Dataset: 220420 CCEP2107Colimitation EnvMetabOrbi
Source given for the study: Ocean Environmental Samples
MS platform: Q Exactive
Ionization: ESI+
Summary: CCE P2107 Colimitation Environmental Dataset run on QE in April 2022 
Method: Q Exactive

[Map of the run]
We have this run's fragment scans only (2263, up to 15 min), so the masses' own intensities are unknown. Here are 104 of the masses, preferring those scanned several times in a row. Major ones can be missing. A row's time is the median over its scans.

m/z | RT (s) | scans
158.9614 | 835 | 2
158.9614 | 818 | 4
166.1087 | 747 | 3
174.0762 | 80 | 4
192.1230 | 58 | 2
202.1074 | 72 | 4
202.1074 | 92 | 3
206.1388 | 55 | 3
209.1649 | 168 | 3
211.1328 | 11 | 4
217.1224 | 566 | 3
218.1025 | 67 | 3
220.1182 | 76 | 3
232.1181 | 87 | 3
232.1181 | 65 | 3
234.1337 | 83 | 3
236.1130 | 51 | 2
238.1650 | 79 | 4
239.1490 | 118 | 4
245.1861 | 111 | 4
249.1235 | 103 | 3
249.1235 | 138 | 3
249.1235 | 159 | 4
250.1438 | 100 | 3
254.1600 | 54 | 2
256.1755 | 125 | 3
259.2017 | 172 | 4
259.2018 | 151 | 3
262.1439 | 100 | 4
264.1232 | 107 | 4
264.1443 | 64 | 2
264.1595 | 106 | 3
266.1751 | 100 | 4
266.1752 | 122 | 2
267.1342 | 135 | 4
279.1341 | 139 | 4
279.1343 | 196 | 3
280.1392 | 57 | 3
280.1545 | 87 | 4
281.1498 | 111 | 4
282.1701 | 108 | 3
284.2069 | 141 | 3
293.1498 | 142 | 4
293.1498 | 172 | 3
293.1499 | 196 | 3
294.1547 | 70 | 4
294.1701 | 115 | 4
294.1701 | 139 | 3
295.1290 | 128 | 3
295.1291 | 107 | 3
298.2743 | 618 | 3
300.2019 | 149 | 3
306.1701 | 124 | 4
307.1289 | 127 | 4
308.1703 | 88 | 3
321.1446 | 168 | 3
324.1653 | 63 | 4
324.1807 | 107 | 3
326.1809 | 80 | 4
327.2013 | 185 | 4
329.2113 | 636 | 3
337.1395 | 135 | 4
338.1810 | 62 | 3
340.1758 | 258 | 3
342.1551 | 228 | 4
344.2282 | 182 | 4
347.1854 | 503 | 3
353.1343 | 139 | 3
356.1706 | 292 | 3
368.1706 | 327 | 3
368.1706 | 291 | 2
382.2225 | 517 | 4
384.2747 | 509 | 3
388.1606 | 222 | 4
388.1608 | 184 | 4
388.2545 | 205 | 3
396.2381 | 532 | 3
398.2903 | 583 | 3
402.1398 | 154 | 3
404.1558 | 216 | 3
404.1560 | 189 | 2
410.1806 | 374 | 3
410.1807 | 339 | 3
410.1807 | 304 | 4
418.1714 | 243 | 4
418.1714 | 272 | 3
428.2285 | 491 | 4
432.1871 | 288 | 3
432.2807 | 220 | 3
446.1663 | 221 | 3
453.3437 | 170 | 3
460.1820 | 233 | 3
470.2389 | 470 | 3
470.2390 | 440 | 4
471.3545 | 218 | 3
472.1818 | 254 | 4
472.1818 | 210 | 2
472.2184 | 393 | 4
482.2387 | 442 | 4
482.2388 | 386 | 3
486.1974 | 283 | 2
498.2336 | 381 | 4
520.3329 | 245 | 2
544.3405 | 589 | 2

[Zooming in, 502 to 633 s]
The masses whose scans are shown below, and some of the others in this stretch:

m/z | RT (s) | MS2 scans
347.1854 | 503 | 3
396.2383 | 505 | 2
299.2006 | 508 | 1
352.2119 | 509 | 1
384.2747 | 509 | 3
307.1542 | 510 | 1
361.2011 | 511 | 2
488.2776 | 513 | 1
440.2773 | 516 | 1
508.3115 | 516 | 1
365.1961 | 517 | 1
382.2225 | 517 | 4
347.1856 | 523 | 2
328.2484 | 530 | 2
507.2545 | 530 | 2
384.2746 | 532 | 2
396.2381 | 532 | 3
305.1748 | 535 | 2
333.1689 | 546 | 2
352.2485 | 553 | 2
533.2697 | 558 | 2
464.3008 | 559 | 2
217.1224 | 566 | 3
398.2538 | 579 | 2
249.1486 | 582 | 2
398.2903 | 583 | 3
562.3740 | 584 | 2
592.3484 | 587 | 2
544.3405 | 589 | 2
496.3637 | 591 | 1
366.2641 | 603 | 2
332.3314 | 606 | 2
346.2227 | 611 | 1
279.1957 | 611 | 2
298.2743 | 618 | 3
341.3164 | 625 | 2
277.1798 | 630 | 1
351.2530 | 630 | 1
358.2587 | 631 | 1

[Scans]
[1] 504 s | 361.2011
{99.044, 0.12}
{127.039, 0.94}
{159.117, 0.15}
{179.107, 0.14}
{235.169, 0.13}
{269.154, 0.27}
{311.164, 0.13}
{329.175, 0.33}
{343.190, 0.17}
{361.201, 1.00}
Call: Ion formula C21H29O5+; adduct and structure open.
Peak assignments:
- 99.044: C5H7O2+
- 127.039: C6H7O3+
- 159.117: C12H15+
- 179.107: C11H15O2+ (C10H14O3 lost)
- 235.169: C15H23O2+ (C6H6O3 lost)
- 269.154: C18H21O2+ (C3H8O3 lost)
- 311.164: C20H23O3+
- 329.175: C20H25O4+ (CH4O lost)
- 343.190: C21H27O4+ (H2O lost)
- 361.201: C21H29O5+ precursor

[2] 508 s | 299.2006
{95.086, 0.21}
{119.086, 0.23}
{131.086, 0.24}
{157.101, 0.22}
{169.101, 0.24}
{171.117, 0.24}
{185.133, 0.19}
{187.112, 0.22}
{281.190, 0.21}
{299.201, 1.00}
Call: Ion formula C20H27O2+; adduct and structure open.
Peak assignments:
- 95.086: C7H11+
- 119.086: C9H11+ (C11H16O2 lost)
- 131.086: C10H11+ (C10H16O2 lost)
- 157.101: C12H13+ (C8H14O2 lost)
- 169.101: C13H13+ (C7H14O2 lost)
- 171.117: C13H15+ (C7H12O2 lost)
- 185.133: C14H17+ (C6H10O2 lost)
- 187.112: C13H15O+ (C7H12O lost)
- 281.190: C20H25O+ (H2O lost)
- 299.201: C20H27O2+ precursor

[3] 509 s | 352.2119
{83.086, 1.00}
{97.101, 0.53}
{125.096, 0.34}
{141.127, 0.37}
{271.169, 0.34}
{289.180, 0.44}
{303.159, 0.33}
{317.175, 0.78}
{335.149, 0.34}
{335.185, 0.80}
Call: Likely formula C19H26O5 ([M+NH4]+, ion C19H30NO5+).
Peak assignments:
- 83.086: C6H11+
- 97.101: C7H13+
- 125.096: C8H13O+
- 141.127: C9H17O+
- 271.169: C18H23O2+
- 289.180: C18H25O3+ (CH5NO2 lost)
- 303.159: C18H23O4+
- 317.175: C19H25O4+ (H2O + NH3 lost)
- 335.185: C19H27O5+ (NH3 lost)

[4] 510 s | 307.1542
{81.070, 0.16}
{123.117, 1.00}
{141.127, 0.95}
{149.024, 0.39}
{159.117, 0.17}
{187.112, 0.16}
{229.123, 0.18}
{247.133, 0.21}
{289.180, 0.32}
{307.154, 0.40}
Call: Ion formula C17H23O5+; adduct and structure open.
Peak assignments:
- 81.070: C6H9+
- 123.117: C9H15+ (C8H8O5 lost)
- 141.127: C9H17O+ (C8H6O4 lost)
- 149.024: C8H5O3+ (C9H18O2 lost)
- 159.117: C12H15+ (C5H8O5 lost)
- 187.112: C13H15O+ (C4H8O4 lost)
- 229.123: C15H17O2+ (C2H6O3 lost)
- 247.133: C15H19O3+ (C2H4O2 lost)
- 307.154: C17H23O5+ precursor

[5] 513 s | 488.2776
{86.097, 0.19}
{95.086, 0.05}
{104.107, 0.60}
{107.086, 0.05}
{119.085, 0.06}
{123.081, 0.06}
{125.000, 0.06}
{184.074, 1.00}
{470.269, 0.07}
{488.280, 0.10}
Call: Lipid: LPC 16:4 (C24H42NO7P, [M+H]+).
Peak assignments:
- 86.097: C5H12N+
- 95.086: C7H11+
- 104.107: C5H14NO+
- 107.086: C8H11+
- 119.085: C9H11+
- 123.081: C8H11O+
- 125.000: C2H6O4P+
- 184.074: C5H15NO4P+
- 488.280: C24H43NO7P+ precursor

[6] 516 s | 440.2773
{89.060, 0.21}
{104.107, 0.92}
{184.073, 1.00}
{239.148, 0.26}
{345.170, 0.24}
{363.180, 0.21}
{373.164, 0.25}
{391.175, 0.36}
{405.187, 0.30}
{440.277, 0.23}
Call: Fragments are those of a lysophosphatidylcholine. Mass fits LPC 12:0, C20H42NO7P, as [M+H]+. The spectrum gives chain length, not branching or attachment site.
Peak assignments:
- 89.060: C4H9O2+
- 104.107: C5H14NO+
- 184.073: C5H15NO4P+
- 440.277: C20H43NO7P+ precursor

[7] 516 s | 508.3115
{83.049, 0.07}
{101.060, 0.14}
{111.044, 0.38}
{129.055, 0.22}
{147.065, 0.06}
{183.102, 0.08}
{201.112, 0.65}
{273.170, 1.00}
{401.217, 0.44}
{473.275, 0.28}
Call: Likely formula C24H42O10 ([M+NH4]+, ion C24H46NO10+).
Peak assignments:
- 83.049: C5H7O+
- 101.060: C5H9O2+
- 111.044: C6H7O2+
- 129.055: C6H9O3+
- 147.065: C6H11O4+
- 183.102: C10H15O3+
- 201.112: C10H17O4+
- 273.170: C14H25O5+
- 473.275: C24H41O9+ (H2O + NH3 lost)
Candidates for C24H42O10 [M+NH4]+, with the chance of each:
- O=C(CCCCC(=O)OCCCCOC(=O)CCCCC(=O)OCCCCO)OCCCCO 0.40
- something else 0.60

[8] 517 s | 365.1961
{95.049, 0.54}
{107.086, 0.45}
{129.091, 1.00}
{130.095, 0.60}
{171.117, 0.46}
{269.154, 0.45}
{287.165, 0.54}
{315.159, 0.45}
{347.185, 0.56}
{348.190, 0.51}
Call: Ion formula C20H29O6+; adduct and structure open.
Peak assignments:
- 95.049: C6H7O+
- 107.086: C8H11+
- 129.091: C7H13O2+
- 171.117: C13H15+ (C7H14O6 lost)
- 269.154: C18H21O2+
- 287.165: C18H23O3+ (C2H6O3 lost)
- 315.159: C19H23O4+
- 347.185: C20H27O5+ (H2O lost)

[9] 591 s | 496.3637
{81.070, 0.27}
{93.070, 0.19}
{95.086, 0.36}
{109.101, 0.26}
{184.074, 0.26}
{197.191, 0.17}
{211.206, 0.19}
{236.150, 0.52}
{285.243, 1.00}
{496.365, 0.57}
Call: Likely formula C28H49NO6 ([M+H]+, ion C28H50NO6+).
Peak assignments:
- 81.070: C6H9+
- 93.070: C7H9+
- 95.086: C7H11+
- 109.101: C8H13+
- 197.191: C13H25O+
- 211.206: C14H27O+
- 236.150: C10H22NO5+
- 285.243: C17H33O3+
- 496.365: C28H50NO6+ precursor

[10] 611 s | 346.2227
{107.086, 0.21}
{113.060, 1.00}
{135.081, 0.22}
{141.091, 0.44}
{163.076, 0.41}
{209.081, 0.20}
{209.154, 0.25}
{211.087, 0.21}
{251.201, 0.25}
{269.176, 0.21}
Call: Likely formula C17H28O6 ([M+NH4]+, ion C17H32NO6+).
Peak assignments:
- 107.086: C8H11+
- 113.060: C6H9O2+
- 135.081: C9H11O+
- 141.091: C8H13O2+
- 163.076: C10H11O2+
- 209.154: C13H21O2+ (C4H11NO4 lost)
- 251.201: C16H27O2+ (CH5NO4 lost)
- 269.176: C15H25O4+ (C2H7NO2 lost)

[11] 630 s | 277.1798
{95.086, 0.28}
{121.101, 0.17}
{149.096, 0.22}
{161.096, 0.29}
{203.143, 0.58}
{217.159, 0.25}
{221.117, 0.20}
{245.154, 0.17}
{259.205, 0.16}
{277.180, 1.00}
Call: Ion formula C17H25O3+; adduct and structure open.
Peak assignments:
- 95.086: C7H11+ (C10H14O3 lost)
- 121.101: C9H13+ (C8H12O3 lost)
- 149.096: C10H13O+ (C7H12O2 lost)
- 161.096: C11H13O+ (C6H12O2 lost)
- 203.143: C14H19O+ (C3H6O2 lost)
- 217.159: C15H21O+ (C2H4O2 lost)
- 221.117: C13H17O3+ (C4H8 lost)
- 245.154: C16H21O2+ (CH4O lost)
- 277.180: C17H25O3+ precursor

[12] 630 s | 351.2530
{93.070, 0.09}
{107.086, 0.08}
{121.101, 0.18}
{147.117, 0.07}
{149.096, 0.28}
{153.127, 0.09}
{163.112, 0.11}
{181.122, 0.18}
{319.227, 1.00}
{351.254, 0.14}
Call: Likely formula C21H34O4 ([M+H]+, ion C21H35O4+).
Peak assignments:
- 93.070: C7H9+
- 107.086: C8H11+
- 121.101: C9H13+
- 147.117: C11H15+
- 149.096: C10H13O+
- 153.127: C10H17O+ (C11H18O3 lost)
- 163.112: C11H15O+ (C10H20O3 lost)
- 181.122: C11H17O2+ (C10H18O2 lost)
- 319.227: C20H31O3+ (CH4O lost)
- 351.254: C21H35O4+ precursor

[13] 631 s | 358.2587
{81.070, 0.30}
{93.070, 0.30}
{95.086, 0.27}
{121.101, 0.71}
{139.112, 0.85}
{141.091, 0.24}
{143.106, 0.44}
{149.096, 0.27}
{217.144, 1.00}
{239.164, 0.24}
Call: Ion formula C19H36NO5+; adduct and structure open.
Peak assignments:
- 81.070: C6H9+
- 93.070: C7H9+
- 95.086: C7H11+
- 121.101: C9H13+
- 139.112: C9H15O+
- 141.091: C8H13O2+
- 143.106: C8H15O2+
- 149.096: C10H13O+
- 217.144: C11H21O4+ (C8H15NO lost)
- 239.164: C14H23O3+ (C5H13NO2 lost)

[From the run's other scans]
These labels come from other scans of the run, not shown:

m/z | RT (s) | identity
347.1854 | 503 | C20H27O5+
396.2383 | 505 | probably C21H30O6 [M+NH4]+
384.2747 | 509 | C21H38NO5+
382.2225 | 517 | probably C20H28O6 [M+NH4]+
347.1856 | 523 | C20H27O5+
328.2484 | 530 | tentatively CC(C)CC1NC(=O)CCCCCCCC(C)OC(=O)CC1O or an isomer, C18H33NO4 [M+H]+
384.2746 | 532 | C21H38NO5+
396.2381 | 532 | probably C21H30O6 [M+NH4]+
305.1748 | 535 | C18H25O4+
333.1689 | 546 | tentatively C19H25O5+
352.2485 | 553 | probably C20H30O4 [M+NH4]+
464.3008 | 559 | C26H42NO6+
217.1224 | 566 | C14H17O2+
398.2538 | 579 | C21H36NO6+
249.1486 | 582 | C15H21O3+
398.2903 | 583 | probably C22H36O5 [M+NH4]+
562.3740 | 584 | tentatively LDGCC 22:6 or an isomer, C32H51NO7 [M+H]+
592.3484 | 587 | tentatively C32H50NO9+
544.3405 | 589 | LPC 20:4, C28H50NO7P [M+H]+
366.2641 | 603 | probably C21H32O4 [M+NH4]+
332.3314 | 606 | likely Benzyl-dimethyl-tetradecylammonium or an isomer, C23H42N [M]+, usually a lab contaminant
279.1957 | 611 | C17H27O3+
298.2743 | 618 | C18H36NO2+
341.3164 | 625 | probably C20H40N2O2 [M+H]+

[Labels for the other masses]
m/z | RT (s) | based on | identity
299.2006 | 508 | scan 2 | C20H27O2+
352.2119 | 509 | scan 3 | probably C19H26O5 [M+NH4]+
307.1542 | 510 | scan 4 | C17H23O5+
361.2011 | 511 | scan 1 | C21H29O5+
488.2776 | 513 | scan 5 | LPC 16:4, C24H42NO7P [M+H]+
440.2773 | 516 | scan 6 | LPC 12:0, C20H42NO7P [M+H]+
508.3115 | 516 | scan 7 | probably C24H42O10 [M+NH4]+
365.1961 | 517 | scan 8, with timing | probably [M+H]+ of the molecule that gives 382.2225 (C20H28O6)
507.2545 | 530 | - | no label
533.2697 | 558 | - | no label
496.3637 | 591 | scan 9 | probably C28H49NO6 [M+H]+
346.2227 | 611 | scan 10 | probably C17H28O6 [M+NH4]+
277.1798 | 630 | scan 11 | C17H25O3+
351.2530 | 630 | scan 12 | probably C21H34O4 [M+H]+
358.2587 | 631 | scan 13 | C19H36NO5+

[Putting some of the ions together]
- At 517 s, 2 masses probably come from one molecule, C20H28O6: 382.2225 [M+NH4]+ and 365.1961 [M+H]+.